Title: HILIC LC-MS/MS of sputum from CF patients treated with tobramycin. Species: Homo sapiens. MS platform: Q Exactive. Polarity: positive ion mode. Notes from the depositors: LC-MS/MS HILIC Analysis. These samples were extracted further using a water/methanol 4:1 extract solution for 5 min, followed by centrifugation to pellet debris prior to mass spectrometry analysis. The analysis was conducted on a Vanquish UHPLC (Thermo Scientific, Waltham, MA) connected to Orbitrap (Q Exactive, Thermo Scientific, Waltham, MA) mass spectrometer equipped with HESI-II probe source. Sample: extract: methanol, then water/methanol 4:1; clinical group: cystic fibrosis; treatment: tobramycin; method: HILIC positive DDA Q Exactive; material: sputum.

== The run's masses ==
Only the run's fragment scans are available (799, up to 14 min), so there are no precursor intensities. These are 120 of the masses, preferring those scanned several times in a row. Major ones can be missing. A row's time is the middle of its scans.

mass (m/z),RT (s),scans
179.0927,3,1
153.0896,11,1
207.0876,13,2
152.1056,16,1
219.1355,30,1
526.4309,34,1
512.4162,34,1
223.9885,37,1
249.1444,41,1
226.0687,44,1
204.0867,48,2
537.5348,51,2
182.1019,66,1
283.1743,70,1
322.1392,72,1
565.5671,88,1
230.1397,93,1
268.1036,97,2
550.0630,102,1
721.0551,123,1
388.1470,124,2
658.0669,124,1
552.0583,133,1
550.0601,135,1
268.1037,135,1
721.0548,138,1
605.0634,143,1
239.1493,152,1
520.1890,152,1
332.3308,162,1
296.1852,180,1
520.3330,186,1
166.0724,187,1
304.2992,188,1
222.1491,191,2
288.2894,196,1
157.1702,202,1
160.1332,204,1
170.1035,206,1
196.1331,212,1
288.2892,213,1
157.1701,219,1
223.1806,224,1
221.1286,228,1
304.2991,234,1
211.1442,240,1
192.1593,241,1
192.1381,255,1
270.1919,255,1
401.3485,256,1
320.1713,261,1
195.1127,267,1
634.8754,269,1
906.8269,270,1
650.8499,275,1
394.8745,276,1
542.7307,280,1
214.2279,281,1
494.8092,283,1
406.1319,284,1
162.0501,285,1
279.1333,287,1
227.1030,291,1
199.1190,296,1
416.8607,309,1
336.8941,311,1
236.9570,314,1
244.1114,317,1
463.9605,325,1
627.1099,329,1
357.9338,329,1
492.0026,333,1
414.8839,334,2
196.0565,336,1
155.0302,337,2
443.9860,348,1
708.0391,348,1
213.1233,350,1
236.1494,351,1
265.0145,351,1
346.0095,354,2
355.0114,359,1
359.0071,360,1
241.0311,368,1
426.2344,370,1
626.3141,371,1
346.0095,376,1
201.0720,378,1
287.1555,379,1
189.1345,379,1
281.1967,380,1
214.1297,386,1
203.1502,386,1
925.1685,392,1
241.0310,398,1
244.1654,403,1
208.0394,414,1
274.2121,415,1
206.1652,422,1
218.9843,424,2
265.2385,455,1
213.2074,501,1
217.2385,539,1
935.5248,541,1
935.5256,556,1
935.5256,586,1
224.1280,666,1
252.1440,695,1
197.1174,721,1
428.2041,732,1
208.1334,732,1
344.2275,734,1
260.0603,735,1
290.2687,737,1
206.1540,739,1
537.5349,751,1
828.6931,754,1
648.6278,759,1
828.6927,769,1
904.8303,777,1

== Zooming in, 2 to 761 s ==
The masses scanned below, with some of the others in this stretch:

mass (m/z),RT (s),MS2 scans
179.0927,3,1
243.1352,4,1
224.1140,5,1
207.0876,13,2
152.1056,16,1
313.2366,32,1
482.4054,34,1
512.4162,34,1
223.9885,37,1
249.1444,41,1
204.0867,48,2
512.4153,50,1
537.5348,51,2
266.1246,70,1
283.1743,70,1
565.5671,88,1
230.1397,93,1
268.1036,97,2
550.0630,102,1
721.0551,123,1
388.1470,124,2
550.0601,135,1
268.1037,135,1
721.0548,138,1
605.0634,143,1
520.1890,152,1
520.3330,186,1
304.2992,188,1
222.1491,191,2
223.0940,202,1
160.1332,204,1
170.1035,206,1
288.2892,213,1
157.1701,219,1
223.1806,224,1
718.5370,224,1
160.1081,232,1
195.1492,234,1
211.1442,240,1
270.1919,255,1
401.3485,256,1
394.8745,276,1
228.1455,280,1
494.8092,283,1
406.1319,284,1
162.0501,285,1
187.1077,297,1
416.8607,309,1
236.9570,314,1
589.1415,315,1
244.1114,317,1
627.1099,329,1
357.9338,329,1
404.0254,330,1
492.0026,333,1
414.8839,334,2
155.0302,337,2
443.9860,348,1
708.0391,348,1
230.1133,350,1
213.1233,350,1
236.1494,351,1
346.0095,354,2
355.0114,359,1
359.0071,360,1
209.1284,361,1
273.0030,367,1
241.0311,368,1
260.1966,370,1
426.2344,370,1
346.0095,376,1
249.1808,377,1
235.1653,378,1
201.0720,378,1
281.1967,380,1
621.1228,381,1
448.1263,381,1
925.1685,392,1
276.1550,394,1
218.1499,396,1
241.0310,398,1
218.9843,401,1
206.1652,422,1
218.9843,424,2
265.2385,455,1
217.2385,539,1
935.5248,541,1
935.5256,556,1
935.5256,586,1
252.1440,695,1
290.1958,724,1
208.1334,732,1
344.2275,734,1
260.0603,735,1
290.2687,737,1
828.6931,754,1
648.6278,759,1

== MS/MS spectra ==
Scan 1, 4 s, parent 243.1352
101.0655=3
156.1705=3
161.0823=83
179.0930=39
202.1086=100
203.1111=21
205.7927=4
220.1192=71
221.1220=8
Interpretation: The ion is C12H15N6+. This ion alone may not settle the call.
Peak formulas, by exact mass:
- 161.0823 = C8H9N4+ (loss of C4H6N2)
- 202.1086 = C10H12N5+ (loss of C2H3N)

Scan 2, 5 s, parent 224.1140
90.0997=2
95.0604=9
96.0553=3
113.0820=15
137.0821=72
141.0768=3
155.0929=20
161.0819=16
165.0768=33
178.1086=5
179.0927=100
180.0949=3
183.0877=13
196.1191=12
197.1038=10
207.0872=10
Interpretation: The ion is C9H14N5O2+.
Peak formulas, by exact mass:
- 95.0604 = C5H7N2+ (loss of C4H7N3O2)
- 113.0820 = C4H9N4+ (loss of C5H5NO2)
- 137.0821 = C6H9N4+ (loss of C3H5NO2)
- 155.0929 = C6H11N4O+ (loss of C3H3NO)
- 161.0819 = C8H9N4+ (loss of CH5NO2)
- 165.0768 = C7H9N4O+ (loss of C2H5NO)
- 178.1086 = C8H12N5+ (loss of CH2O2)
- 179.0927 = C8H11N4O+ (loss of CH3NO)
- 183.0877 = C7H11N4O2+ (loss of C2H3N)
- 196.1191 = C8H14N5O+ (loss of CO)
- 197.1038 = C8H13N4O2+ (loss of HCN)
- 207.0872 = C9H11N4O2+ (loss of NH3)

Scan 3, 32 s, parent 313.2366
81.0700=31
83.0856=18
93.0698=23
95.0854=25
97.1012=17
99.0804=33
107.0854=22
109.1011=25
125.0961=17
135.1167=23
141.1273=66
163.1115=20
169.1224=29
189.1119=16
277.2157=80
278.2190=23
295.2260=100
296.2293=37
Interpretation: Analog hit: FA 18:2;O3 | [M+H-H2O]+ | delta +2.0157 | +H2. Ion formula C18H33O4+. The link is tentative.
Peak formulas, by exact mass:
- 81.0700 = C6H9+
- 83.0856 = C6H11+
- 93.0698 = C7H9+
- 95.0854 = C7H11+
- 97.1012 = C7H13+
- 99.0804 = C6H11O+
- 107.0854 = C8H11+
- 109.1011 = C8H13+
- 125.0961 = C8H13O+ (loss of C10H20O3)
- 135.1167 = C10H15+ (loss of C8H18O4)
- 163.1115 = C11H15O+
- 277.2157 = C18H29O2+ (loss of 2 H2O)
- 295.2260 = C18H31O3+ (loss of H2O)

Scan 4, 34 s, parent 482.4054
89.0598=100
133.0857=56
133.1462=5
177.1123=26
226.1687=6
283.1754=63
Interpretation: Likely formula C25H52O7 ([M+NH4]+, ion C25H56NO7+).
Ranked candidates for C25H52O7 [M+NH4]+:
- CCCCCCCCCCCCCOCCOCCOCCOCCOCCOCCO 28%
- CCCCCCCCCCCC(C)OCCOCCOCCOCCOCCOCCO (in silico) 6%
- other 66%
Peak formulas, by exact mass:
- 283.1754 = C12H27O7+ (loss of C13H29N)

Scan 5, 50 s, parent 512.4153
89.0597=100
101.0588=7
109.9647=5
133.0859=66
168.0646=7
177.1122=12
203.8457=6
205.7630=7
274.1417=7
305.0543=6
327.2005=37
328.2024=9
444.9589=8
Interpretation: Likely formula C26H54O8 ([M+NH4]+, ion C26H58NO8+). Class: Organooxygen compounds.
Peak formulas, by exact mass:
- 89.0597 = C4H9O2+
- 101.0588 = C5H9O2+
- 133.0859 = C6H13O3+
- 168.0646 = C8H10NO3+
- 177.1122 = C8H17O4+
- 327.2005 = C14H31O8+ (loss of C12H27N)

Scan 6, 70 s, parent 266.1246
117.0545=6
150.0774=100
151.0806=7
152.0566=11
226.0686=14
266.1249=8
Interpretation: Likely formula C11H15N5O3 ([M+H]+, ion C11H16N5O3+).
Peak formulas, by exact mass:
- 117.0545 = C5H9O3+ (loss of C6H7N5)
- 150.0774 = C6H8N5+ (loss of C5H8O3)
- 152.0566 = C5H6N5O+ (loss of C6H10O2)
- 266.1249 = C11H16N5O3+ precursor

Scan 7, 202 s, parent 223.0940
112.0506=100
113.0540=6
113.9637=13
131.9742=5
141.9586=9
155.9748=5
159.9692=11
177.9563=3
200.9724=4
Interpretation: The ion is C8H11N6O2+.
Peak formulas, by exact mass:
- 112.0506 = C4H6N3O+ (loss of C4H5N3O)

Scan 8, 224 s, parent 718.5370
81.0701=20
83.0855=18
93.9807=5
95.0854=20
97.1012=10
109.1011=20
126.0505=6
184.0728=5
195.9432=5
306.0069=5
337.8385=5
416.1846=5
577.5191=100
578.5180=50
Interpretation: The ion is C39H77NO8P+.
Peak formulas, by exact mass:
- 81.0701 = C6H9+
- 83.0855 = C6H11+
- 95.0854 = C7H11+
- 97.1012 = C7H13+
- 109.1011 = C8H13+
- 184.0728 = C5H15NO4P+
- 577.5191 = C37H69O4+ (loss of C2H8NO4P)

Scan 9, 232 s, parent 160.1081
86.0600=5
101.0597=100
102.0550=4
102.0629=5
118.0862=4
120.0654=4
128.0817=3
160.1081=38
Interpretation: Likely formula C6H13N3O2 ([M+H]+, ion C6H14N3O2+). Class: Carboxylic acids and derivatives.
Ranked candidates for C6H13N3O2 [M+H]+:
- Guanidinobutyric acid methyl ester, COC(=O)CCCNC(=N)N 36%
- delta-guanidinovaleric acid, N=C(N)NCCCCC(=O)O 7%
- other 57%
Peak formulas, by exact mass:
- 86.0600 = C4H8NO+ (loss of C2H6N2O)
- 101.0597 = C5H9O2+ (loss of CH5N3)
- 118.0862 = C5H12NO2+ (loss of CH2N2)
- 160.1081 = C6H14N3O2+ precursor

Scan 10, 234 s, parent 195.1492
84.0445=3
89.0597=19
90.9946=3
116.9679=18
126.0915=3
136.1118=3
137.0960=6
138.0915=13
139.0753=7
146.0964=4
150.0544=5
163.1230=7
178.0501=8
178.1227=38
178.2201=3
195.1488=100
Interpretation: The ion is C11H19N2O+.
Peak formulas, by exact mass:
- 84.0445 = C4H6NO+ (loss of C7H13N)
- 126.0915 = C7H12NO+ (loss of C4H7N)
- 136.1118 = C9H14N+ (loss of C2H5NO)
- 137.0960 = C9H13O+ (loss of C2H6N2)
- 138.0915 = C8H12NO+ (loss of C3H7N)
- 146.0964 = C10H12N+
- 163.1230 = C10H15N2+ (loss of CH4O)
- 178.1227 = C11H16NO+ (loss of NH3)
- 195.1488 = C11H19N2O+ precursor

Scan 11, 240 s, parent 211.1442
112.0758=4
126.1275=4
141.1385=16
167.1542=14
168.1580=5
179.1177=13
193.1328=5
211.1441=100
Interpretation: The ion is C11H19N2O2+.
Peak formulas, by exact mass:
- 112.0758 = C6H10NO+ (loss of C5H9NO)
- 126.1275 = C8H16N+ (loss of C3H3NO2)
- 141.1385 = C8H17N2+ (loss of C3H2O2)
- 167.1542 = C10H19N2+ (loss of CO2)
- 179.1177 = C10H15N2O+ (loss of CH4O)
- 193.1328 = C11H17N2O+ (loss of H2O)
- 211.1441 = C11H19N2O2+ precursor

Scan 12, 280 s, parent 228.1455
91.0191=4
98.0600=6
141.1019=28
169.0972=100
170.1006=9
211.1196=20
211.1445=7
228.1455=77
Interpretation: Likely formula C9H17N5O2 ([M+H]+, ion C9H18N5O2+). Class: Carboxylic acids and derivatives.
Ranked candidates for C9H17N5O2 [M+H]+:
- CC1NC(=O)C(CCCNC(=N)N)NC1=O (in silico) 15%
- other 85%
Peak formulas, by exact mass:
- 98.0600 = C5H8NO+ (loss of C4H10N4O)
- 141.1019 = C7H13N2O+ (loss of C2H5N3O)
- 169.0972 = C8H13N2O2+ (loss of CH5N3)
- 211.1196 = C9H15N4O2+ (loss of NH3)
- 228.1455 = C9H18N5O2+ precursor

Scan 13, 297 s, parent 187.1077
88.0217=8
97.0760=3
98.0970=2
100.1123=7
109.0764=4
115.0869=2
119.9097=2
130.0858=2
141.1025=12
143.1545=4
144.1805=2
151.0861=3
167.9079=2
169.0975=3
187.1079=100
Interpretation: The ion is C8H15N2O3+.
Peak formulas, by exact mass:
- 97.0760 = C5H9N2+ (loss of C3H6O3)
- 98.0970 = C6H12N+ (loss of C2H3NO3)
- 100.1123 = C6H14N+ (loss of C2HNO3)
- 109.0764 = C6H9N2+ (loss of C2H6O3)
- 115.0869 = C5H11N2O+ (loss of C3H4O2)
- 130.0858 = C6H12NO2+ (loss of C2H3NO)
- 141.1025 = C7H13N2O+ (loss of CH2O2)
- 151.0861 = C8H11N2O+ (loss of 2 H2O)
- 169.0975 = C8H13N2O2+ (loss of H2O)
- 187.1079 = C8H15N2O3+ precursor

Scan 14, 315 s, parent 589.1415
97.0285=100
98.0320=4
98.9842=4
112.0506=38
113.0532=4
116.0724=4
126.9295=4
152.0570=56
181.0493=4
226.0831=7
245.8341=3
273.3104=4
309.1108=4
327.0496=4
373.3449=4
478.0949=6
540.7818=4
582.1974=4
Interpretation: Tentatively Nc1ccn(C2OC(COP(=O)(O)OC3C(CO)OC(n4cnc5c(=O)[nH]c(N)nc54)C3O)C(O)C2O)c(=O)n1 or a related isomer (C19H25N8O12P, [M+H]+).
Ranked candidates for C19H25N8O12P [M+H]+:
- Nc1ccn(C2OC(COP(=O)(O)OC3C(CO)OC(n4cnc5c(=O)[nH]c(N)nc54)C3O)C(O)C2O)c(=O)n1 16%
- Nc1ccn(C2OC(CO)C(OP(=O)(O)OCC3OC(n4cnc5c(=O)[nH]c(N)nc54)C(O)C3O)C2O)c(=O)n1 6%
- N=c1ccn(C2OC(CO)C(O)C2OP(=O)(O)OCC2OC(n3cnc4c(O)nc(=N)[nH]c43)C(O)C2O)c(O)n1 3%
- other 75%
Peak formulas, by exact mass:
- 97.0285 = C5H5O2+
- 98.9842 = H4O4P+
- 112.0506 = C4H6N3O+
- 152.0570 = C5H6N5O+

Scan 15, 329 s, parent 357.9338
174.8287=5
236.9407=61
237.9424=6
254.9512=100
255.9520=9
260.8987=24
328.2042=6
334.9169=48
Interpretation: Reads as inorganic or metal-containing ion.

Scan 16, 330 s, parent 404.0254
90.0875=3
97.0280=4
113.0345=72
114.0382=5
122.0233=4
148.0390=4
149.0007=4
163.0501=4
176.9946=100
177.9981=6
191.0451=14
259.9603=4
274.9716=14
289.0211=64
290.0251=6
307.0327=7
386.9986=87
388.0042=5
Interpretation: Likely formula C9H12N2O11P2 ([M+NH4]+, ion C9H16N3O11P2+).
Ranked candidates for C9H12N2O11P2 [M+NH4]+:
- O=c1ccn(C2OC(COP(=O)(O)O)C3OP(=O)(O)OC32)c(=O)[nH]1 33%
- O=c1ccn(C2OC(COP(=O)(O)OP(=O)(O)O)=CC2O)c(=O)[nH]1 6%
- other 61%
Peak formulas, by exact mass:
- 113.0345 = C4H5N2O2+
- 148.0390 = C8H6NO2+
- 163.0501 = C8H7N2O2+
- 176.9946 = C5H6O5P+
- 191.0451 = C9H7N2O3+
- 274.9716 = C5H9O9P2+ (loss of C4H7N3O2)
- 307.0327 = C9H12N2O8P+ (loss of H4NO3P)
- 386.9986 = C9H13N2O11P2+ (loss of NH3)

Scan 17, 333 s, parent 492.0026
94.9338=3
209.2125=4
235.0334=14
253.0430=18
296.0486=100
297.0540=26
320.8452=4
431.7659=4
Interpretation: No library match. Formula candidates: C17H16Cl2N3O8S+, score 0.25.

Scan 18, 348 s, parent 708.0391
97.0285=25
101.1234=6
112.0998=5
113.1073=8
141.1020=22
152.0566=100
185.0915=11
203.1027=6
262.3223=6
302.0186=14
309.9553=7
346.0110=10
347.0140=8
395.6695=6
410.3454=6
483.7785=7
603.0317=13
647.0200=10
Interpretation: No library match. Formula: undetermined. Fragments with one fitting formula: 141.1020 C7H13N2O+, 113.1073 C6H13N2+, 97.0285 C5H5O2+.

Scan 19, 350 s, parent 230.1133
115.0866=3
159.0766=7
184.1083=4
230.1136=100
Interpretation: Likely formula C9H15N3O4 ([M+H]+, ion C9H16N3O4+).
Ranked candidates for C9H15N3O4 [M+H]+:
- C=C(NC(=O)C(C)N)C(=O)NC(C)C(=O)O (in silico) 8%
- CC1NC(=O)C(C)NC(=O)C(CO)NC1=O (in silico) 3%
- other 89%
Peak formulas, by exact mass:
- 115.0866 = C5H11N2O+ (loss of C4H5NO3)
- 159.0766 = C6H11N2O3+ (loss of C3H5NO)
- 184.1083 = C8H14N3O2+ (loss of CH2O2)
- 230.1136 = C9H16N3O4+ precursor

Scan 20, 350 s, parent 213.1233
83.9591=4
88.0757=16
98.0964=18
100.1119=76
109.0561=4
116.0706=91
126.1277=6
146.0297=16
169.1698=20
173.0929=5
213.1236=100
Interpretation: Likely formula C10H16N2O3 ([M+H]+, ion C10H17N2O3+). Class: Carboxylic acids and derivatives.
Ranked candidates for C10H16N2O3 [M+H]+:
- Pro-Pro, O=C(O)C1CCCN1C(=O)C1CCCN1 45%
- other 55%
Peak formulas, by exact mass:
- 88.0757 = C4H10NO+ (loss of C6H7NO2)
- 98.0964 = C6H12N+ (loss of C4H5NO3)
- 100.1119 = C6H14N+ (loss of C4H3NO3)
- 116.0706 = C5H10NO2+ (loss of C5H7NO)
- 126.1277 = C8H16N+ (loss of C2HNO3)
- 173.0929 = C7H13N2O3+ (loss of C3H4)
- 213.1236 = C10H17N2O3+ precursor

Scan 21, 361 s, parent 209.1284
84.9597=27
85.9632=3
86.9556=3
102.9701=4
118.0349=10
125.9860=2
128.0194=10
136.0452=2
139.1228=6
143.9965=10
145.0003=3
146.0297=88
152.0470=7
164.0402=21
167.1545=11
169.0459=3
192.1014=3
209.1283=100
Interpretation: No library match. Formula: undetermined. Fragments with one fitting formula: 139.1228 C8H15N2+.

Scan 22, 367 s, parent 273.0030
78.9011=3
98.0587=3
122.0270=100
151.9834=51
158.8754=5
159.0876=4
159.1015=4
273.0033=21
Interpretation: Likely formula C6H12N2O4S3 ([M+H]+, ion C6H13N2O4S3+). A better scan would help confirm this.
Ranked candidates for C6H12N2O4S3 [M+H]+:
- Bis(2-amino-2-carboxyethyl)trisulfide, NC(CSSSCC(N)C(=O)O)C(=O)O 39%
- NC(CSSC(S)C(N)C(=O)O)C(=O)O 3%
- NC(CSSCC(N)(S)C(=O)O)C(=O)O 3%
- other 55%
Peak formulas, by exact mass:
- 122.0270 = C3H8NO2S+ (loss of C3H5NO2S2)
- 151.9834 = C3H6NO2S2+ (loss of C3H7NO2S)
- 273.0033 = C6H13N2O4S3+ precursor

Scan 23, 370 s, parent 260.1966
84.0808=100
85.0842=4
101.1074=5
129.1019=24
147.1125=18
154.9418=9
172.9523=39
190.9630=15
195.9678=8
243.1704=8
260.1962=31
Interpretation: Tentatively H-Lys-Leu-OH, CC(C)CC(NC(=O)C(N)CCCCN)C(=O)O or a related isomer (C12H25N3O3, [M+H]+).
Peak formulas, by exact mass:
- 84.0808 = C5H10N+ (loss of C7H16N2O3)
- 101.1074 = C5H13N2+ (loss of C7H13NO3)
- 129.1019 = C6H13N2O+ (loss of C6H13NO2)
- 147.1125 = C6H15N2O2+ (loss of C6H11NO)
- 243.1704 = C12H23N2O3+ (loss of NH3)
- 260.1962 = C12H26N3O3+ precursor

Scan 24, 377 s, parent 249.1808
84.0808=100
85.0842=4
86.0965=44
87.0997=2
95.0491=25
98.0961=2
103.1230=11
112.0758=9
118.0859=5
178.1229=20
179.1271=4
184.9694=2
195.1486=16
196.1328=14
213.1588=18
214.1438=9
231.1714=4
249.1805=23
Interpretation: The ion is C11H25N2O4+.
Peak formulas, by exact mass:
- 84.0808 = C5H10N+ (loss of C6H15NO4)
- 86.0965 = C5H12N+ (loss of C6H13NO4)
- 95.0491 = C6H7O+
- 103.1230 = C5H15N2+ (loss of C6H10O4)
- 112.0758 = C6H10NO+
- 118.0859 = C5H12NO2+ (loss of C6H13NO2)
- 178.1229 = C11H16NO+
- 195.1486 = C11H19N2O+ (loss of 3 H2O)
- 196.1328 = C11H18NO2+ (loss of 2 H2O + NH3)
- 213.1588 = C11H21N2O2+ (loss of 2 H2O)
- 214.1438 = C11H20NO3+ (loss of H2O + NH3)
- 249.1805 = C11H25N2O4+ precursor

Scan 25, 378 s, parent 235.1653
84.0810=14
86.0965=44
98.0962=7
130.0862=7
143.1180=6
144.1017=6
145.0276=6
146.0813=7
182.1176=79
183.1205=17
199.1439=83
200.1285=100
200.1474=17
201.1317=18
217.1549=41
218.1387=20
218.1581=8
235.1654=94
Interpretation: Likely formula C10H22N2O4 ([M+H]+, ion C10H23N2O4+).
Peak formulas, by exact mass:
- 84.0810 = C5H10N+ (loss of C5H13NO4)
- 86.0965 = C5H12N+ (loss of C5H11NO4)
- 98.0962 = C6H12N+ (loss of C4H11NO4)
- 130.0862 = C6H12NO2+ (loss of C4H11NO2)
- 143.1180 = C7H15N2O+ (loss of C3H8O3)
- 144.1017 = C7H14NO2+ (loss of C3H9NO2)
- 146.0813 = C6H12NO3+ (loss of C4H11NO)
- 182.1176 = C10H16NO2+ (loss of 2 H2O + NH3)
- 199.1439 = C10H19N2O2+ (loss of 2 H2O)
- 200.1285 = C10H18NO3+ (loss of H2O + NH3)
- 217.1549 = C10H21N2O3+ (loss of H2O)
- 218.1387 = C10H20NO4+ (loss of NH3)
- 235.1654 = C10H23N2O4+ precursor

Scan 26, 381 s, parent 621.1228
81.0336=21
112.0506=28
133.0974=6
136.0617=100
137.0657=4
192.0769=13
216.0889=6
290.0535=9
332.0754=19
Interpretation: The ion is C19H27N8O12P2+.
Peak formulas, by exact mass:
- 81.0336 = C5H5O+
- 112.0506 = C4H6N3O+
- 133.0974 = C5H13N2O2+
- 136.0617 = C5H6N5+

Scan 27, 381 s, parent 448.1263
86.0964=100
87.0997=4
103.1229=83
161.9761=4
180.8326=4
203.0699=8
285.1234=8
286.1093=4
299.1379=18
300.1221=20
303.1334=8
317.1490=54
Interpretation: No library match. Formula candidates: C20H23N3O7P+, score 0.12. Fragments with one fitting formula: 103.1229 C5H15N2+, 86.0964 C5H12N+.

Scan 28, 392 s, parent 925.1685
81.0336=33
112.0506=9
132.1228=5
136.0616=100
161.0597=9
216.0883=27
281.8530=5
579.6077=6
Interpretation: Likely formula C29H39N10O19P3 ([M+H]+, ion C29H40N10O19P3+). Class: Pyrimidine nucleotides.
Ranked candidates for C29H39N10O19P3 [M+H]+:
- Cc1cn(C2CC(OP(=O)(O)OCC3OC(n4ccc(N)nc4=O)CC3OP(=O)(O)OCC3OC(n4cnc5c(N)ncnc54)CC3O)C(COP(=O)(O)O)O2)c(=O)[nH]c1=O 19%
- Cc1cn(C2CC(OP(=O)(O)OCC3OC(n4cnc5c(N)ncnc54)CC3O)C(COP(=O)(O)OC3CC(n4ccc(N)nc4=O)OC3COP(=O)(O)O)O2)c(=O)[nH]c1=O 8%
- Cc1cn(C2CC(O)C(COP(=O)(O)OC3CC(n4cnc5c(N)ncnc54)OC3COP(=O)(O)OC3CC(n4ccc(N)nc4=O)OC3COP(=O)(O)O)O2)c(=O)[nH]c1=O 7%
- Cc1cn(C2CC(OP(=O)(O)OCC3OC(n4cnc5c(N)ncnc54)CC3OP(=O)(O)OCC3OC(n4ccc(N)nc4=O)CC3O)C(COP(=O)(O)O)O2)c(=O)[nH]c1=O (in silico) 4%
- other 62%
Peak formulas, by exact mass:
- 81.0336 = C5H5O+
- 112.0506 = C4H6N3O+
- 136.0616 = C5H6N5+

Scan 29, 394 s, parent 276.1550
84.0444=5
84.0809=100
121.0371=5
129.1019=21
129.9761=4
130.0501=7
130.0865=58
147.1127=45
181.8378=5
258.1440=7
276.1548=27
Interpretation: [M+H]+ of C11H21N3O5; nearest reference NC(CCCCNC(=O)CCC(N)C(=O)O)C(=O)O, or a close isomer.
Peak formulas, by exact mass:
- 84.0444 = C4H6NO+ (loss of C7H16N2O4)
- 84.0809 = C5H10N+ (loss of C6H12N2O5)
- 129.1019 = C6H13N2O+ (loss of C5H9NO4)
- 130.0501 = C5H8NO3+ (loss of C6H14N2O2)
- 130.0865 = C6H12NO2+ (loss of C5H10N2O3)
- 147.1127 = C6H15N2O2+ (loss of C5H7NO3)
- 258.1440 = C11H20N3O4+ (loss of H2O)
- 276.1548 = C11H22N3O5+ precursor

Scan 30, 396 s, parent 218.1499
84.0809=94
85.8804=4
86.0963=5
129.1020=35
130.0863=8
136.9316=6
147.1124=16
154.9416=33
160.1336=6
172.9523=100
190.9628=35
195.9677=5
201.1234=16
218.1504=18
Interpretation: The ion is C9H20N3O3+.

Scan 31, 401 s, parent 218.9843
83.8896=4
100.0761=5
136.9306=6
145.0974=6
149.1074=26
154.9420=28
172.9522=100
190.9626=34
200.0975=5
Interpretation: Reads as inorganic or metal-containing ion.

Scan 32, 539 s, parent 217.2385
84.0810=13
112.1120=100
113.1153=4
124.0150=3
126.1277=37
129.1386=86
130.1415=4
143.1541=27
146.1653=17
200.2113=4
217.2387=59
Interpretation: [M+H]+ of C11H28N4; best candidate, uncertain: 1,4-Butanediamine, N-(4-aminobutyl)-N'-(3-aminopropyl)-, NCCCCNCCCCNCCCN. Class: Organonitrogen compounds.
Ranked candidates for C11H28N4 [M+H]+:
- 1,4-Butanediamine, N-(4-aminobutyl)-N'-(3-aminopropyl)-, NCCCCNCCCCNCCCN 67%
- other 33%
Peak formulas, by exact mass:
- 84.0810 = C5H10N+
- 112.1120 = C7H14N+
- 129.1386 = C7H17N2+ (loss of C4H12N2)
- 143.1541 = C8H19N2+ (loss of C3H10N2)
- 146.1653 = C7H20N3+ (loss of C4H9N)
- 217.2387 = C11H29N4+ precursor

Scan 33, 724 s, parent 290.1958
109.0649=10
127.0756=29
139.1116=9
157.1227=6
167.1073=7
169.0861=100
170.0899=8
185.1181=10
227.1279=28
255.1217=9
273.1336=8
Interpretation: Best ion formula, uncertain: C14H28NO5+. Much of the strong signal is not assigned to this ion.

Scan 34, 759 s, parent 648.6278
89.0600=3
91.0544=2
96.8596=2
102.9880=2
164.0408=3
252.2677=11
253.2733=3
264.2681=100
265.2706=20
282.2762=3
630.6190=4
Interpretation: A weak lead: Cer 42:2;O2, C42H81NO3, [M+H]+.
Peak formulas, by exact mass:
- 252.2677 = C17H34N+
- 264.2681 = C18H34N+
- 630.6190 = C42H80NO2+ (loss of H2O)

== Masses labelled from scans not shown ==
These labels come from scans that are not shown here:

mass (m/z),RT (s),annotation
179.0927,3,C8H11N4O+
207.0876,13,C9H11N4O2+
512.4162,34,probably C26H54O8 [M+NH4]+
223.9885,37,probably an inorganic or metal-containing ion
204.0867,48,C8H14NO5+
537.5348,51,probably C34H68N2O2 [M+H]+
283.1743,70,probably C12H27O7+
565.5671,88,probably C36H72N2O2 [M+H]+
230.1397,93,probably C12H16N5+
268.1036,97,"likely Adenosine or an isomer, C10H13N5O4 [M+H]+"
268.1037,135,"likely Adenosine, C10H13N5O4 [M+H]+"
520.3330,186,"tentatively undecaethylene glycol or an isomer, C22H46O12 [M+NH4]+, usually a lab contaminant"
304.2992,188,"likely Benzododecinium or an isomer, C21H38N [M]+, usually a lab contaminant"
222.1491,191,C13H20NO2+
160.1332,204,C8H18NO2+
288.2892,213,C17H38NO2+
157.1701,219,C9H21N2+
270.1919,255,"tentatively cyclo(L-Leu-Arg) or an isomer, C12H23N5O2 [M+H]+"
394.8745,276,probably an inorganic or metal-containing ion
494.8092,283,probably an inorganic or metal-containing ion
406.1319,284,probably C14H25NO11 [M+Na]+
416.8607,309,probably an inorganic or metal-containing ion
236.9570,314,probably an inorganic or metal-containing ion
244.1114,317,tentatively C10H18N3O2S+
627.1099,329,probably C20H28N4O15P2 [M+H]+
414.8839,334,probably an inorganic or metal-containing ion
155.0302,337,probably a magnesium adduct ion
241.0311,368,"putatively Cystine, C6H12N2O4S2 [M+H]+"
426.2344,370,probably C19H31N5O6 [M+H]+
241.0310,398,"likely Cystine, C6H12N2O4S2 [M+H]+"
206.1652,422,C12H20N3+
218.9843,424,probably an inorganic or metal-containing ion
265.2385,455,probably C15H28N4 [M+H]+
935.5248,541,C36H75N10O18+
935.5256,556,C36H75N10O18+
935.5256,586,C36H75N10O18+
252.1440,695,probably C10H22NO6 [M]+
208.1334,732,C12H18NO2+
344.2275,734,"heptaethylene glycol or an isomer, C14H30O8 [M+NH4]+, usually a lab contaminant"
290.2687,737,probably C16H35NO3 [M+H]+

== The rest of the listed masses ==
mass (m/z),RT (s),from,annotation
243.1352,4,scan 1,probably C12H15N6+
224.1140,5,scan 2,C9H14N5O2+
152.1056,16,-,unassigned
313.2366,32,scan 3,C18H33O4+
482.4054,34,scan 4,probably C25H52O7 [M+NH4]+
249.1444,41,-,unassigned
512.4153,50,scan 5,probably C26H54O8 [M+NH4]+
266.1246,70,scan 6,probably C11H15N5O3 [M+H]+
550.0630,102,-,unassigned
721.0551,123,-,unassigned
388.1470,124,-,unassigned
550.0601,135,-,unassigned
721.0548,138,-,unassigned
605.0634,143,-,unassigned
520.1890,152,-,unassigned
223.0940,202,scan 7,C8H11N6O2+
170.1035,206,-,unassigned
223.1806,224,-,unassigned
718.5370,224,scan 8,C39H77NO8P+
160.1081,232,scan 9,probably C6H13N3O2 [M+H]+
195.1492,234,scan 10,C11H19N2O+
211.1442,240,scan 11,C11H19N2O2+
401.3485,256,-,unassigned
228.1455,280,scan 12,probably C9H17N5O2 [M+H]+
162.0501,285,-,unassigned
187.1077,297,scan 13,C8H15N2O3+
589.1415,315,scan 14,"tentatively Nc1ccn(C2OC(COP(=O)(O)OC3C(CO)OC(n4cnc5c(=O)[nH]c(N)nc54)C3O)C(O)C2O)c(=O)n1 or an isomer, C19H25N8O12P [M+H]+"
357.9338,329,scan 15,probably an inorganic or metal-containing ion
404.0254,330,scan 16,probably C9H12N2O11P2 [M+NH4]+
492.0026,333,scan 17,unassigned
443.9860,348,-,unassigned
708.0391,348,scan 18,unassigned
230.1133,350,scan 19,probably C9H15N3O4 [M+H]+
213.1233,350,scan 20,probably C10H16N2O3 [M+H]+
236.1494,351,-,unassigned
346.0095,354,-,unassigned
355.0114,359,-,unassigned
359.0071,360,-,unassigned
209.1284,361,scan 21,unassigned
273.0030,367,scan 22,probably C6H12N2O4S3 [M+H]+
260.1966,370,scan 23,"tentatively H-Lys-Leu-OH or an isomer, C12H25N3O3 [M+H]+"
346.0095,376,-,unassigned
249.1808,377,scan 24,C11H25N2O4+
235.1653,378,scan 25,probably C10H22N2O4 [M+H]+
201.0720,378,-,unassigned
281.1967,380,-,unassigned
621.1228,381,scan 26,C19H27N8O12P2+
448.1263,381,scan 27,unassigned
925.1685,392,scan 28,probably C29H39N10O19P3 [M+H]+
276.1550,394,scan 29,"tentatively NC(CCCCNC(=O)CCC(N)C(=O)O)C(=O)O or an isomer, C11H21N3O5 [M+H]+"
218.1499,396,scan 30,probably C9H20N3O3+
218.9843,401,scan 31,probably an inorganic or metal-containing ion
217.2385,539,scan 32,"tentatively 1,4-Butanediamine, N-(4-aminobutyl)-N'-(3-aminopropyl)-, C11H28N4 [M+H]+"
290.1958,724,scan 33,tentatively C14H28NO5+ (the spectrum may be mixed)
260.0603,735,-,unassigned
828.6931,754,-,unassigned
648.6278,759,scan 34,"tentatively Cer 42:2;O2, C42H81NO3 [M+H]+"